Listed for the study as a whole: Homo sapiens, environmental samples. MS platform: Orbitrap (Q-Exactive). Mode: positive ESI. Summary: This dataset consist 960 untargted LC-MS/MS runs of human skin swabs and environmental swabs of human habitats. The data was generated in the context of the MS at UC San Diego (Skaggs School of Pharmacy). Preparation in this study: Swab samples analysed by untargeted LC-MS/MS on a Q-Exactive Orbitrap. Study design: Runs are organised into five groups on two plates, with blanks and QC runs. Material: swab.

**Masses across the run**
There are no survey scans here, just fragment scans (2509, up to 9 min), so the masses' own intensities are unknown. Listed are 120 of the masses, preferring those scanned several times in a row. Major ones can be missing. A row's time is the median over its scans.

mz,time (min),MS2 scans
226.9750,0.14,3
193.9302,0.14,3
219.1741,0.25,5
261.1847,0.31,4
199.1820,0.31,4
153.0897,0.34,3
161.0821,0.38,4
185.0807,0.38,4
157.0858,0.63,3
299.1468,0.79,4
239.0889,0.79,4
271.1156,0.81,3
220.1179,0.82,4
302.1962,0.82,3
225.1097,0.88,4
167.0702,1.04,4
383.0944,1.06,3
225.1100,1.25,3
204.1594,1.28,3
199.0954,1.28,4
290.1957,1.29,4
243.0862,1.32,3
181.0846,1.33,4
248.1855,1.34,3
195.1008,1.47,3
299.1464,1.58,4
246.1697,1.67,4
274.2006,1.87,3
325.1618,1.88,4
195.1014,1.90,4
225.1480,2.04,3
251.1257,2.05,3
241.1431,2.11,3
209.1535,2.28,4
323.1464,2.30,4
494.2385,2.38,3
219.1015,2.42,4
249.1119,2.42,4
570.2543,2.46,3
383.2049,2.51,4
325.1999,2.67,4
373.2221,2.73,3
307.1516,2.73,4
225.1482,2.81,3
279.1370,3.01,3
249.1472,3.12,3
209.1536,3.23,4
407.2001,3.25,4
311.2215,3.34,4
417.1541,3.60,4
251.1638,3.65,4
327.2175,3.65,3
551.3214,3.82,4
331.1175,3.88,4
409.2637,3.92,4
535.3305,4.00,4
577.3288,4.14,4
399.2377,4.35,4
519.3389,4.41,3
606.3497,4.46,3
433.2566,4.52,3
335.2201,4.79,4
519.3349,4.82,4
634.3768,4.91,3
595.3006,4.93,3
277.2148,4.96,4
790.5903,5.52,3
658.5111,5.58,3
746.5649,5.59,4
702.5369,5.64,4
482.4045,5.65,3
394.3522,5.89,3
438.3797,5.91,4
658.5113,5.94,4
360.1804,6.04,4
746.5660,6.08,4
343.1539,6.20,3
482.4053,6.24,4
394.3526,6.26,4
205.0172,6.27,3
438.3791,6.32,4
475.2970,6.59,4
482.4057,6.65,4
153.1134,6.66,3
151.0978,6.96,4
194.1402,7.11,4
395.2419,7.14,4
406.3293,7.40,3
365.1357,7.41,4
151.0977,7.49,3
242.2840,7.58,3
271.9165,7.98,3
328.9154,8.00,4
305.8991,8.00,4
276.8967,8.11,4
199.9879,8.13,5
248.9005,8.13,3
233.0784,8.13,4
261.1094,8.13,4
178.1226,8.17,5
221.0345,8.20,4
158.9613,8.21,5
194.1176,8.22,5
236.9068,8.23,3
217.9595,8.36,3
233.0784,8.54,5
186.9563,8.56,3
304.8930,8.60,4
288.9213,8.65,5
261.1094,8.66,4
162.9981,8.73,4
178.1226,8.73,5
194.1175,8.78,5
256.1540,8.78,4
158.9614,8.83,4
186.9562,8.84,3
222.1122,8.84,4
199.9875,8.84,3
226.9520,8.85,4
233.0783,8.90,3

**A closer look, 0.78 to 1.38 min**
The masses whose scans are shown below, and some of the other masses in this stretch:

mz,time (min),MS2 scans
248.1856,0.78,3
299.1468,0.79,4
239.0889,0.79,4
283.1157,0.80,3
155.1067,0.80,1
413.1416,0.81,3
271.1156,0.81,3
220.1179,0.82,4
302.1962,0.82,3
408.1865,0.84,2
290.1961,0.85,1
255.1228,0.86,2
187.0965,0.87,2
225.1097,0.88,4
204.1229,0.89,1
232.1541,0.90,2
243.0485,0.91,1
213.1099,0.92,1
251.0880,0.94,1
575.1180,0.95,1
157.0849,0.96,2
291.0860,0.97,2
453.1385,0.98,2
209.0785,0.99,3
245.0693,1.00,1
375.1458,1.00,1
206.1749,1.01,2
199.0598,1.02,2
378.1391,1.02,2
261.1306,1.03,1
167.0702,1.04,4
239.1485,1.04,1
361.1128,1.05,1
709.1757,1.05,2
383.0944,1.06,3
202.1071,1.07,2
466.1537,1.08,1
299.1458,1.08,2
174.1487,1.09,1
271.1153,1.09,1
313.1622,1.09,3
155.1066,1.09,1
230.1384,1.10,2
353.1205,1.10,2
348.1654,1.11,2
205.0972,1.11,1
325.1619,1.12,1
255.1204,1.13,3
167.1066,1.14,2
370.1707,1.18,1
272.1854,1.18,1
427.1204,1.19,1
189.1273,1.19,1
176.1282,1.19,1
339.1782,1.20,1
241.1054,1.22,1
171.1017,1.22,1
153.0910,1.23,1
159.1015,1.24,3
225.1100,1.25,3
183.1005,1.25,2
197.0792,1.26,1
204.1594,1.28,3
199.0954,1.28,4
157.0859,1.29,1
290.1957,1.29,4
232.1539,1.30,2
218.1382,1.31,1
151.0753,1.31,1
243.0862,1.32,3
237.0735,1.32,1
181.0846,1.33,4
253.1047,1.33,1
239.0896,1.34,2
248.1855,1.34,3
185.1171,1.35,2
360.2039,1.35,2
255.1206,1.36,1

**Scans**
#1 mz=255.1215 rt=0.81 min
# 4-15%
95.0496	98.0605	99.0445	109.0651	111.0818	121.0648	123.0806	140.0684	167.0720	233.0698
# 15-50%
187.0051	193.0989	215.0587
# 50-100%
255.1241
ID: Small ions: 121.0648 C8H9O+, 109.0651 C7H9O+, 99.0445 C5H7O2+, 98.0605 C5H8NO+, 95.0496 C6H7O+. Formula: undetermined. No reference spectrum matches.

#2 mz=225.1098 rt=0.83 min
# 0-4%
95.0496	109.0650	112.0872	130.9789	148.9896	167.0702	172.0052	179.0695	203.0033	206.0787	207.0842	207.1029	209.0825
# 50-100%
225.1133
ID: Small ions: 112.0872 C5H10N3+. Formula: undetermined. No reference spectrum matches.

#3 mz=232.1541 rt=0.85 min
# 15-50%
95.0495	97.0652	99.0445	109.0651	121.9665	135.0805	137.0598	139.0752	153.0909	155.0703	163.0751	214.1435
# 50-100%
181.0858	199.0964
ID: Ion formula probably C11H22NO4+.
Peak formulas, by exact mass:
95.0495 = C6H7O+
97.0652 = C6H9O+ loss of C5H13NO3
99.0445 = C5H7O2+ loss of C6H15NO2
109.0651 = C7H9O+
137.0598 = C8H9O2+
139.0752 = C8H11O2+
155.0703 = C8H11O3+
214.1435 = C11H20NO3+ loss of H2O

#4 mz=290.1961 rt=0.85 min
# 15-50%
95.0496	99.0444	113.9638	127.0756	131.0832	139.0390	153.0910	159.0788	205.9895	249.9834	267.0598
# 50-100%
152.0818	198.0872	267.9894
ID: Ion formula probably C14H28NO5+. This spectrum alone may not be enough to confirm it. Much of the strong signal is not assigned to this ion.

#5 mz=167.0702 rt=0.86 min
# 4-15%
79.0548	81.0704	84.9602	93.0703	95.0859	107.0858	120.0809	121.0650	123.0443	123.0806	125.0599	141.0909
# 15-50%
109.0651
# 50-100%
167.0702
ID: Losses from the precursor: C2H2O to 125.0599, CH2O2 to 121.0650, C2H2O3 to 93.0703, C3H2O3 to 81.0704. Small ions: 125.0599 C7H9O2+, 123.0443 C7H7O2+, 121.0650 C8H9O+, 109.0651 C7H9O+, 107.0858 C8H11+, 95.0859 C7H11+, 93.0703 C7H9+, 81.0704 C6H9+, 79.0548 C6H7+. Formula: undetermined. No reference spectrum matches.

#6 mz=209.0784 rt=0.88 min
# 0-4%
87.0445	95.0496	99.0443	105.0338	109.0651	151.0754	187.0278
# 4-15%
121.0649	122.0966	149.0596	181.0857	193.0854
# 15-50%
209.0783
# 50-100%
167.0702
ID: Ion formula probably C9H14NaO4+. A better scan would help confirm this.
Peak formulas, by exact mass:
121.0649 = C8H9O+
149.0596 = C9H9O2+
167.0702 = C9H11O3+
209.0783 = precursor

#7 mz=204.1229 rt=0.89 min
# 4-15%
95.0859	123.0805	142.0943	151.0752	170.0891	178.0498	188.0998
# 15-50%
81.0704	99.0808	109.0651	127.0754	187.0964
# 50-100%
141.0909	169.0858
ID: Level 3: related to the [M+NH4]+ ion of gamma-Octanolactone, CCCCC1CCC(=O)O1, with +CO2 (+43.9898 Da). Formula C9H14O4, [M+NH4]+. The link is tentative.
Peak formulas, by exact mass:
81.0704 = C6H9+ loss of C3H9NO4
127.0754 = C7H11O2+ loss of C2H7NO2
141.0909 = C8H13O2+ loss of CH5NO2
151.0752 = C9H11O2+ loss of 2 H2O + NH3
169.0858 = C9H13O3+ loss of H2O + NH3
187.0964 = C9H15O4+ loss of NH3

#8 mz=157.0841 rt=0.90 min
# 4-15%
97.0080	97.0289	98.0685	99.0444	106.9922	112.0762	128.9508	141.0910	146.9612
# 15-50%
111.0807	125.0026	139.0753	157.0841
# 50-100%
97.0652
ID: Ion formula probably C6H14NaO3+. This spectrum alone may not be enough to confirm it.

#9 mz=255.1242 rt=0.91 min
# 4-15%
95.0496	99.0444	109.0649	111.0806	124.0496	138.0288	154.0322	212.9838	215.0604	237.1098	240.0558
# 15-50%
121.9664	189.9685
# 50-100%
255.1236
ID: Small ions: 111.0806 C7H11O+, 109.0649 C7H9O+, 99.0444 C5H7O2+, 95.0496 C6H7O+. Formula: undetermined. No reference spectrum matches.

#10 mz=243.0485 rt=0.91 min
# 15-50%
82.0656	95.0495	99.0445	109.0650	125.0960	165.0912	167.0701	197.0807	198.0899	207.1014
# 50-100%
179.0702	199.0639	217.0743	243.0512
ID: Small ions: 109.0650 C7H9O+, 99.0445 C5H7O2+, 95.0495 C6H7O+. Formula: undetermined. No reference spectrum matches.

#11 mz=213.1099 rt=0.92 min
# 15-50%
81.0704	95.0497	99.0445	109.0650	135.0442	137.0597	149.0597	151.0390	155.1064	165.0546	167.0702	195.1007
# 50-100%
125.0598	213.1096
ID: Ion formula probably C9H18NaO4+. This spectrum alone may not be enough to confirm it.

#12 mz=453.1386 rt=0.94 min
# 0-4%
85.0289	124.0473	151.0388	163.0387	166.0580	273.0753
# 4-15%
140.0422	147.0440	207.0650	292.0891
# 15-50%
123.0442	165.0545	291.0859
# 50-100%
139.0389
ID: Tentatively Catechin 7-O-glucopyranoside, OCC1OC(Oc2cc(O)c3c(c2)OC(c2ccc(O)c(O)c2)C(O)C3)C(O)C(O)C1O or a related isomer (C21H24O11, [M+H]+). Class: Flavonoids.
Peak formulas, by exact mass:
123.0442 = C7H7O2+
139.0389 = C7H7O3+
147.0440 = C9H7O2+
165.0545 = C9H9O3+
207.0650 = C11H11O4+
291.0859 = C15H15O6+ loss of C6H10O5

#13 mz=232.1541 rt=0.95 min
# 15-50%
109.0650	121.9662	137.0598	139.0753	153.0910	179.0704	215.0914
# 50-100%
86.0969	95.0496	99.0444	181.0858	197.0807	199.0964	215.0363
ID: Ion formula probably C11H22NO4+.

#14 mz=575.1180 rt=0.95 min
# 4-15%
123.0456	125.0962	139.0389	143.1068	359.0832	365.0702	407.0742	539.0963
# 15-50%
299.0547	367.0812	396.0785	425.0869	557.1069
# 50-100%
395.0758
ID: Ion C30H23O12+, likely [M+H]+ of C30H22O12; structure open.
Peak formulas, by exact mass:
139.0389 = C7H7O3+
299.0547 = C16H11O6+
367.0812 = C20H15O7+
395.0758 = C21H15O8+ loss of C9H8O4
425.0869 = C22H17O9+ loss of C8H6O3
539.0963 = C30H19O10+ loss of 2 H2O
557.1069 = C30H21O11+ loss of H2O
Possible structures for C30H22O12 [M+H]+ (probability):
O=C1Oc2cc(O)c3c(c2C12c1c(O)cc(O)cc1OC2c1ccc(O)c(O)c1)OC(c1ccc(O)c(O)c1)C(O)C3 (10%)
something else (90%)

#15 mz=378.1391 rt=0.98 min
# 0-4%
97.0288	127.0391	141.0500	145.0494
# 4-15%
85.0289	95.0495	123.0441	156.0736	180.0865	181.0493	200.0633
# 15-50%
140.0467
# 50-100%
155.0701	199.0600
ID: [M+NH4]+ of C15H20O10: Glucosyringic acid, COc1cc(C(=O)O)cc(OC)c1OC1OC(CO)C(O)C(O)C1O, or an isomer much like it.
Peak formulas, by exact mass:
85.0289 = C4H5O2+
95.0495 = C6H7O+
123.0441 = C7H7O2+
140.0467 = C7H8O3+•
155.0701 = C8H11O3+
180.0865 = C6H14NO5+ loss of C9H10O5
181.0493 = C9H9O4+ loss of C6H15NO6
199.0600 = C9H11O5+ loss of C6H13NO5
Possible structures for C15H20O10 [M+NH4]+ (probability):
Glucosyringic acid, COc1cc(C(=O)O)cc(OC)c1OC1OC(CO)C(O)C(O)C1O (40%)
Benzoic acid + 1O, 2MeO, O-Hex, COc1cc(C(=O)OC2OC(CO)C(O)C(O)C2O)cc(OC)c1O (12%)
something else (48%)

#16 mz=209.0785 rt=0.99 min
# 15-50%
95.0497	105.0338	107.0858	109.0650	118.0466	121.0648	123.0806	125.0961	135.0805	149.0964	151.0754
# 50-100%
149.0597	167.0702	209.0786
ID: Ion C9H14NaO4+, likely [M+Na]+ of C9H14O4; structure open. A better scan would help confirm this.
Peak formulas, by exact mass:
95.0497 = C6H7O+ loss of C3H7NaO3
105.0338 = C7H5O+
107.0858 = C8H11+ loss of CH3NaO4
109.0650 = C7H9O+ loss of C2H5NaO3
121.0648 = C8H9O+
149.0597 = C9H9O2+
151.0754 = C9H11O2+
167.0702 = C9H11O3+
209.0786 = precursor

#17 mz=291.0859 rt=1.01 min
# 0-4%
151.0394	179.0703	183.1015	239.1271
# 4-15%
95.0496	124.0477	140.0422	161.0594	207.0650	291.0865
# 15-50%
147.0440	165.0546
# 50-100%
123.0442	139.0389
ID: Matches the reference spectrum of epicatechin. Formula C15H14O6, ion [M+H]+, structure Oc1cc(O)c2c(c1)OC(c1ccc(O)c(O)c1)C(O)C2. Alternative with the same formula: 3`,4,4`,5,7-Pentahydroxyflavan (Oc1cc(O)c2c(c1)OC(c1ccc(O)c(O)c1)CC2O).
Peak formulas, by exact mass:
95.0496 = C6H7O+ loss of C9H8O5
123.0442 = C7H7O2+ loss of C8H8O4
139.0389 = C7H7O3+ loss of C8H8O3
147.0440 = C9H7O2+ loss of C6H8O4
151.0394 = C8H7O3+ loss of C7H8O3
161.0594 = C10H9O2+ loss of C5H6O4
165.0546 = C9H9O3+ loss of C6H6O3
179.0703 = C10H11O3+ loss of C5H4O3
207.0650 = C11H11O4+ loss of C4H4O2
291.0865 = precursor

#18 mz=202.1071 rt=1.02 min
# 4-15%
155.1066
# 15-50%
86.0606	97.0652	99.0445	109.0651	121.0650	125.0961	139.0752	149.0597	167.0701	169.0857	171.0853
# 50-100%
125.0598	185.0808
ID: Composition C9H16NO4+; not identified further.
Peak formulas, by exact mass:
97.0652 = C6H9O+ loss of C3H7NO3
99.0445 = C5H7O2+ loss of C4H9NO2
109.0651 = C7H9O+ loss of C2H7NO3
121.0650 = C8H9O+
125.0598 = C7H9O2+ loss of C2H7NO2
139.0752 = C8H11O2+ loss of CH5NO2
149.0597 = C9H9O2+ loss of 2 H2O + NH3
167.0701 = C9H11O3+ loss of H2O + NH3
185.0808 = C9H13O4+ loss of NH3

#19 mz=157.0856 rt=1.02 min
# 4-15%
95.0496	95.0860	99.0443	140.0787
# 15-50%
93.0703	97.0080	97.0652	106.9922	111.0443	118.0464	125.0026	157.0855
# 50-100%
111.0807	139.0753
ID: Ion C8H13O3+, likely [M+H]+ of C8H12O3; structure open.
Peak formulas, by exact mass:
93.0703 = C7H9+ loss of CH2O2 + H2O
95.0496 = C6H7O+ loss of C2H6O2
95.0860 = C7H11+ loss of CH2O3
97.0652 = C6H9O+ loss of C2H4O2
99.0443 = C5H7O2+ loss of C3H6O
111.0443 = C6H7O2+ loss of C2H6O
111.0807 = C7H11O+ loss of CH2O2
139.0753 = C8H11O2+ loss of H2O
157.0855 = precursor

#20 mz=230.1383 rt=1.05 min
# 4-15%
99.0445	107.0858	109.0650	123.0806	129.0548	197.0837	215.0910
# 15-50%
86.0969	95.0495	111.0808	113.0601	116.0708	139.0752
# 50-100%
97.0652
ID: Ion formula probably C11H20NO4+.
Peak formulas, by exact mass:
95.0495 = C6H7O+ loss of C5H13NO3
97.0652 = C6H9O+ loss of C5H11NO3
99.0445 = C5H7O2+ loss of C6H13NO2
107.0858 = C8H11+ loss of C3H9NO4
109.0650 = C7H9O+ loss of C4H11NO3
111.0808 = C7H11O+ loss of C4H9NO3
113.0601 = C6H9O2+ loss of C5H11NO2
129.0548 = C6H9O3+ loss of C5H11NO
139.0752 = C8H11O2+ loss of C3H9NO2

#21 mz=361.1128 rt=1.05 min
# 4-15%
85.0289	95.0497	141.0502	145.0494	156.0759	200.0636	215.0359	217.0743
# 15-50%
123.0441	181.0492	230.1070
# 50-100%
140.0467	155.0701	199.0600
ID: Appears at about the same time as scan 15, and the two masses fit one molecule, C15H20O10, as [M+NH4]+ there and [M+H]+ here. So this ion is probably C15H21O10+.
Peak formulas, by exact mass:
85.0289 = C4H5O2+
95.0497 = C6H7O+
123.0441 = C7H7O2+
140.0467 = C7H8O3+•
145.0494 = C6H9O4+
155.0701 = C8H11O3+
181.0492 = C9H9O4+ loss of C6H12O6
199.0600 = C9H11O5+ loss of C6H10O5
Possible structures for C15H20O10 [M+H]+ (probability):
Benzoic acid + 1O, 2MeO, O-Hex, COc1cc(C(=O)OC2OC(CO)C(O)C(O)C2O)cc(OC)c1O (29%)
Glucosyringic acid, COc1cc(C(=O)O)cc(OC)c1OC1OC(CO)C(O)C(O)C1O (13%)
something else (58%)

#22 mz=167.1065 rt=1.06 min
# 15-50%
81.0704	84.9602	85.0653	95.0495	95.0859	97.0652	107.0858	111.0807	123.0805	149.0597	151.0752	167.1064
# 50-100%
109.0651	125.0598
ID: Composition C10H15O2+; not identified further.
Peak formulas, by exact mass:
81.0704 = C6H9+ loss of C4H6O2
85.0653 = C5H9O+ loss of C5H6O
95.0495 = C6H7O+ loss of C4H8O
95.0859 = C7H11+ loss of C3H4O2
97.0652 = C6H9O+ loss of C4H6O
107.0858 = C8H11+ loss of C2H4O2
109.0651 = C7H9O+ loss of C3H6O
111.0807 = C7H11O+ loss of C3H4O
125.0598 = C7H9O2+ loss of C3H6
151.0752 = C9H11O2+ loss of CH4
167.1064 = precursor

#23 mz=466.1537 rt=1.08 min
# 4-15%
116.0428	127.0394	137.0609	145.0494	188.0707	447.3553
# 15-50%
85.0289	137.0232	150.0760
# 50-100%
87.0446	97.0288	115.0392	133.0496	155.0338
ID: Ion C18H28NO13+, likely [M+NH4]+ of C18H24O13; structure open.
Peak formulas, by exact mass:
85.0289 = C4H5O2+
87.0446 = C4H7O2+
97.0288 = C5H5O2+
115.0392 = C5H7O3+
127.0394 = C6H7O3+
133.0496 = C5H9O4+
137.0232 = C7H5O3+
145.0494 = C6H9O4+
150.0760 = C5H12NO4+
155.0338 = C7H7O4+
188.0707 = C11H10NO2+
Possible structures for C18H24O13 [M+NH4]+ (probability):
O=C(OC1OC(COC2OCC(O)(CO)C2O)C(O)C(O)C1O)c1ccc(O)c(O)c1 (13%)
O=C(O)c1ccc(O)c(OC2OC(COC3OCC(O)(CO)C3O)C(O)C(O)C2O)c1 (in silico) (4%)
O=C(O)c1ccc(OC2OC(COC3OCC(O)(CO)C3O)C(O)C(O)C2O)c(O)c1 (in silico) (4%)
something else (79%)

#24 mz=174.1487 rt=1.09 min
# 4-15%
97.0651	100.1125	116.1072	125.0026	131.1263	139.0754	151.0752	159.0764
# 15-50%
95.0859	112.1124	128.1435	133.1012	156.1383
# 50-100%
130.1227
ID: Composition C9H20NO2+; not identified further.
Peak formulas, by exact mass:
95.0859 = C7H11+
97.0651 = C6H9O+
100.1125 = C6H14N+ loss of C3H6O2
112.1124 = C7H14N+ loss of C2H6O2
116.1072 = C6H14NO+ loss of C3H6O
128.1435 = C8H18N+ loss of CH2O2
130.1227 = C7H16NO+ loss of C2H4O
156.1383 = C9H18NO+ loss of H2O

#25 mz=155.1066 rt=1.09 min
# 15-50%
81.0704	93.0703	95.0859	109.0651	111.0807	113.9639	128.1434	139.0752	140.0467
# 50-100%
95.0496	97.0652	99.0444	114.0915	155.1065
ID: Composition C9H15O2+; not identified further.
Peak formulas, by exact mass:
81.0704 = C6H9+ loss of C3H6O2
93.0703 = C7H9+ loss of C2H6O2
95.0496 = C6H7O+ loss of C3H8O
95.0859 = C7H11+ loss of C2H4O2
97.0652 = C6H9O+ loss of C3H6O
99.0444 = C5H7O2+ loss of C4H8
109.0651 = C7H9O+ loss of C2H6O
111.0807 = C7H11O+ loss of C2H4O
139.0752 = C8H11O2+ loss of CH4
155.1065 = precursor

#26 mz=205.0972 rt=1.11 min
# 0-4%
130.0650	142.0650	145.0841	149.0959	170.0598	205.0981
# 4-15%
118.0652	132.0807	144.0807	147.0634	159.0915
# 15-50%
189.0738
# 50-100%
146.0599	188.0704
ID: Level 2: Tryptophan | C11H12N2O2 | [M+H]+ | NC(Cc1c[nH]c2ccccc12)C(=O)O The spectrum does not separate it from O=C(O)CNCc1c[nH]c2ccccc12.
Peak formulas, by exact mass:
118.0652 = C8H8N+ loss of C3H5NO2
130.0650 = C9H8N+ loss of C2H5NO2
132.0807 = C9H10N+ loss of C2H3NO2
142.0650 = C10H8N+ loss of CH5NO2
144.0807 = C10H10N+ loss of CH3NO2
146.0599 = C9H8NO+ loss of C2H5NO
159.0915 = C10H11N2+ loss of CH2O2
170.0598 = C11H8NO+ loss of H2O + NH3
188.0704 = C11H10NO2+ loss of NH3
205.0981 = precursor

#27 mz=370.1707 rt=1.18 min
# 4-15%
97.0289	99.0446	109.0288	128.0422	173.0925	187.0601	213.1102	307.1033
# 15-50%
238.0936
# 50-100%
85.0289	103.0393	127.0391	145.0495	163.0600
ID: Ion C14H28NO10+, likely [M+NH4]+ of C14H24O10; structure open. Class: Saccharolipids.
Peak formulas, by exact mass:
85.0289 = C4H5O2+
97.0289 = C5H5O2+
99.0446 = C5H7O2+
103.0393 = C4H7O3+
109.0288 = C6H5O2+
127.0391 = C6H7O3+
145.0495 = C6H9O4+
163.0600 = C6H11O5+
187.0601 = C8H11O5+
307.1033 = C12H19O9+
Possible structures for C14H24O10 [M+NH4]+ (probability):
CCOC1OC(COC(=O)CC(C)(O)CC(=O)O)C(O)C(O)C1O (23%)
CCOC1OC(CO)C(OC(=O)CC(C)(O)CC(=O)O)C(O)C1O (7%)
something else (70%)

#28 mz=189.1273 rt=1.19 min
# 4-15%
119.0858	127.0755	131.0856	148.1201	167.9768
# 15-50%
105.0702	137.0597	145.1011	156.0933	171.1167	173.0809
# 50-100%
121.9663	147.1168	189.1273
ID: Composition C13H17O+; not identified further.
Peak formulas, by exact mass:
105.0702 = C8H9+ loss of C5H8O
119.0858 = C9H11+ loss of C4H6O
131.0856 = C10H11+ loss of C3H6O
145.1011 = C11H13+ loss of C2H4O
147.1168 = C11H15+ loss of C2H2O
156.0933 = C12H12+•
171.1167 = C13H15+ loss of H2O
189.1273 = precursor

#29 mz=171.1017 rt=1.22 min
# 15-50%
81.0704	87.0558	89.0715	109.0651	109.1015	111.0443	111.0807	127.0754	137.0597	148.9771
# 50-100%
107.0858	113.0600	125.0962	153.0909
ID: Composition C9H15O3+; not identified further.
Peak formulas, by exact mass:
81.0704 = C6H9+ loss of C3H6O3
107.0858 = C8H11+ loss of CH2O2 + H2O
109.0651 = C7H9O+ loss of C2H6O2
109.1015 = C8H13+ loss of CH2O3
111.0443 = C6H7O2+ loss of C3H8O
111.0807 = C7H11O+ loss of C2H4O2
113.0600 = C6H9O2+ loss of C3H6O
127.0754 = C7H11O2+ loss of C2H4O
137.0597 = C8H9O2+

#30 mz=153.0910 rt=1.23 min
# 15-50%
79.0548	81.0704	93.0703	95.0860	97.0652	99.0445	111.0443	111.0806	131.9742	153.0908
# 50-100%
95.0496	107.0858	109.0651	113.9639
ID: Composition C9H13O2+; not identified further.
Peak formulas, by exact mass:
79.0548 = C6H7+ loss of C3H6O2
81.0704 = C6H9+ loss of C3H4O2
93.0703 = C7H9+ loss of C2H4O2
95.0496 = C6H7O+ loss of C3H6O
95.0860 = C7H11+ loss of C2H2O2
97.0652 = C6H9O+ loss of C3H4O
99.0445 = C5H7O2+ loss of C4H6
107.0858 = C8H11+ loss of CH2O2
109.0651 = C7H9O+ loss of C2H4O
111.0443 = C6H7O2+ loss of C3H6
111.0806 = C7H11O+ loss of C2H2O

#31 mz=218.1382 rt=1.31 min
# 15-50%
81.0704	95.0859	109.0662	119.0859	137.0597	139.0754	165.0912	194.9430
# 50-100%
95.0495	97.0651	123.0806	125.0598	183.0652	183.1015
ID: Composition C10H20NO4+; not identified further.
Peak formulas, by exact mass:
81.0704 = C6H9+ loss of C4H11NO4
95.0495 = C6H7O+
95.0859 = C7H11+ loss of C3H9NO4
97.0651 = C6H9O+ loss of C4H11NO3
119.0859 = C9H11+
125.0598 = C7H9O2+
137.0597 = C8H9O2+
139.0754 = C8H11O2+
165.0912 = C10H13O2+ loss of 2 H2O + NH3
183.1015 = C10H15O3+ loss of H2O + NH3

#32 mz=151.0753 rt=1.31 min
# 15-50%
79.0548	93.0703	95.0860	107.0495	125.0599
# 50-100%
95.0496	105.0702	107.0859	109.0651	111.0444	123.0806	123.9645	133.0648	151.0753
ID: Composition C9H11O2+; not identified further.
Peak formulas, by exact mass:
79.0548 = C6H7+ loss of C3H4O2
93.0703 = C7H9+ loss of C2H2O2
95.0496 = C6H7O+ loss of C3H4O
95.0860 = C7H11+ loss of C2O2
105.0702 = C8H9+ loss of CH2O2
107.0495 = C7H7O+ loss of C2H4O
107.0859 = C8H11+ loss of CO2
109.0651 = C7H9O+ loss of C2H2O
111.0444 = C6H7O2+ loss of C3H4
125.0599 = C7H9O2+ loss of C2H2
133.0648 = C9H9O+ loss of H2O
151.0753 = precursor

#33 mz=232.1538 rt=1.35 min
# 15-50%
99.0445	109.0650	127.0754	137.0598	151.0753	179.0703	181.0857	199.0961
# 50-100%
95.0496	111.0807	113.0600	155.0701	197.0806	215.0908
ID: Composition C11H22NO4+; not identified further.
Peak formulas, by exact mass:
95.0496 = C6H7O+
99.0445 = C5H7O2+ loss of C6H15NO2
109.0650 = C7H9O+
111.0807 = C7H11O+ loss of C4H11NO3
113.0600 = C6H9O2+ loss of C5H13NO2
127.0754 = C7H11O2+ loss of C4H11NO2
137.0598 = C8H9O2+
151.0753 = C9H11O2+
155.0701 = C8H11O3+

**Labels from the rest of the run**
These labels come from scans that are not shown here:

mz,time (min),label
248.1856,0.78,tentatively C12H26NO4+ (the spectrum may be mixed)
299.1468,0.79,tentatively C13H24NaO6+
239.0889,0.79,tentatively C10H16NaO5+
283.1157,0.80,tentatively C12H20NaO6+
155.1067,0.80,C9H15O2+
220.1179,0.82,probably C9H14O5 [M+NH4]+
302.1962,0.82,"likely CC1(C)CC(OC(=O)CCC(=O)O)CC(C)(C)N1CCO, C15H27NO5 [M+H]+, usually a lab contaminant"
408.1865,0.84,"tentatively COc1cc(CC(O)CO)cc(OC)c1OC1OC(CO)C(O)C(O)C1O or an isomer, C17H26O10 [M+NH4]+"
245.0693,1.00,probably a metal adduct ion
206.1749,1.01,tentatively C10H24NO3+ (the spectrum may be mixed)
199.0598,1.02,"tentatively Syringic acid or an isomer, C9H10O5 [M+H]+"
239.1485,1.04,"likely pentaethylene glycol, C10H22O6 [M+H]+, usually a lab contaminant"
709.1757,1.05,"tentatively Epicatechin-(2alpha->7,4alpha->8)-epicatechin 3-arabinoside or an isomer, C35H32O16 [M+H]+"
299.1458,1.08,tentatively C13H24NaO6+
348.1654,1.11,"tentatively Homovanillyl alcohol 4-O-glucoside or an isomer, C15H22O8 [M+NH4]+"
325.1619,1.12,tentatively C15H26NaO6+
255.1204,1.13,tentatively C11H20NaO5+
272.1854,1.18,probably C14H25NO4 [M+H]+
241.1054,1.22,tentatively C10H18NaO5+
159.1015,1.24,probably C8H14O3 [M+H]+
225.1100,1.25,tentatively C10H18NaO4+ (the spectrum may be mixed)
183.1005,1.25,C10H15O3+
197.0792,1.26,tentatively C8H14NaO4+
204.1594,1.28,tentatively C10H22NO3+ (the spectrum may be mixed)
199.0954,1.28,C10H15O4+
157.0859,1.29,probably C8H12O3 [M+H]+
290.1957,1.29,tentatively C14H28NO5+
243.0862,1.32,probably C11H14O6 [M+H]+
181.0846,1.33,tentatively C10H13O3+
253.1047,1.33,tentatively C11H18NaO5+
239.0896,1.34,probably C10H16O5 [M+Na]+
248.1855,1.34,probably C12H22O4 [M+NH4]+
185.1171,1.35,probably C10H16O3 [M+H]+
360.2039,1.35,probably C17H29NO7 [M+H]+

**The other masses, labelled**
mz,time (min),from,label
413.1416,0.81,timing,probably [M+Na]+ of the molecule that gives 408.1865 (tentatively COc1cc(CC(O)CO)cc(OC)c1OC1OC(CO)C(O)C(O)C1O or an isomer)
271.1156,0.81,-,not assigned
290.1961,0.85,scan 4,tentatively C14H28NO5+ (the spectrum may be mixed)
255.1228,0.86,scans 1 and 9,not assigned
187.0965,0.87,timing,probably [M+H]+ of the molecule that gives 204.1229 (C9H14O4)
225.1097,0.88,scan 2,not assigned
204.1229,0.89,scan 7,probably C9H14O4 [M+NH4]+
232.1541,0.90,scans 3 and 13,tentatively C11H22NO4+
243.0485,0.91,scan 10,not assigned
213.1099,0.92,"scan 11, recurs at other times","tentatively C9H18NaO4+ (perhaps background, or a peak's tail)"
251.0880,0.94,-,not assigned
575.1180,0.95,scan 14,probably C30H22O12 [M+H]+
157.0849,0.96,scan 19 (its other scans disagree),probably C8H12O3 [M+H]+
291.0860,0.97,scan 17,"putatively epicatechin or an isomer, C15H14O6 [M+H]+"
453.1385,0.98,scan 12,"tentatively Catechin 7-O-glucopyranoside or an isomer, C21H24O11 [M+H]+"
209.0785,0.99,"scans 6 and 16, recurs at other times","probably C9H14O4 [M+Na]+ (perhaps background, or a peak's tail)"
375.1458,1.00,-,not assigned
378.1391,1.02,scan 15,"Glucosyringic acid or an isomer, C15H20O10 [M+NH4]+"
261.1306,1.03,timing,"probably [M+Na]+ of the molecule that gives 239.1485 (likely pentaethylene glycol), usually a lab contaminant"
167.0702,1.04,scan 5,not assigned
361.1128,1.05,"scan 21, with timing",probably [M+H]+ of the molecule that gives 378.1391 (Glucosyringic acid or an isomer)
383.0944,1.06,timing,probably [M+Na]+ of the molecule that gives 378.1391 (Glucosyringic acid or an isomer)
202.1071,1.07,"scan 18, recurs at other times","C9H16NO4+ (perhaps background, or a peak's tail)"
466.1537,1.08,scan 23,probably C18H24O13 [M+NH4]+
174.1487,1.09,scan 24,C9H20NO2+
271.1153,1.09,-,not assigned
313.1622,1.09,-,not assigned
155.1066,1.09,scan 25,C9H15O2+
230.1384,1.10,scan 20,tentatively C11H20NO4+
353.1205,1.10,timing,probably [M+Na]+ of the molecule that gives 348.1654 (tentatively Homovanillyl alcohol 4-O-glucoside or an isomer)
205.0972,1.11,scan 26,"putatively Tryptophan or an isomer, C11H12N2O2 [M+H]+"
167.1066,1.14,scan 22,C10H15O2+
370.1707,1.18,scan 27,probably C14H24O10 [M+NH4]+
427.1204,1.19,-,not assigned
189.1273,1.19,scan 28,C13H17O+
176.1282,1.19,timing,probably [M+NH4]+ of the molecule that gives 159.1015 (C8H14O3)
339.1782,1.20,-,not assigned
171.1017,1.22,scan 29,C9H15O3+
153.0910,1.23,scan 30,C9H13O2+
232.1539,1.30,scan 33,C11H22NO4+
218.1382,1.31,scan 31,C10H20NO4+
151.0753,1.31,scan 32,C9H11O2+
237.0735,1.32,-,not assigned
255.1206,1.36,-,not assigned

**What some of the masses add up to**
- At 0.84 min, 2 masses probably come from one molecule, tentatively COc1cc(CC(O)CO)cc(OC)c1OC1OC(CO)C(O)C(O)C1O or an isomer (C17H26O10): 408.1865 [M+NH4]+ and 413.1416 [M+Na]+.
- At 0.89 min, 2 masses probably come from one molecule, C9H14O4: 204.1229 [M+NH4]+ and 187.0965 [M+H]+.
- At 1.02 min, 3 masses probably come from one molecule, Glucosyringic acid or an isomer (C15H20O10): 378.1391 [M+NH4]+, 361.1128 [M+H]+ and 383.0944 [M+Na]+.
- At 1.04 min, 2 masses probably come from one molecule, likely pentaethylene glycol (C10H22O6), usually a lab contaminant: 239.1485 [M+H]+ and 261.1306 [M+Na]+.
- At 1.11 min, 2 masses probably come from one molecule, tentatively Homovanillyl alcohol 4-O-glucoside or an isomer (C15H22O8): 348.1654 [M+NH4]+ and 353.1205 [M+Na]+.
- At 1.24 min, 2 masses probably come from one molecule, C8H14O3: 159.1015 [M+H]+ and 176.1282 [M+NH4]+.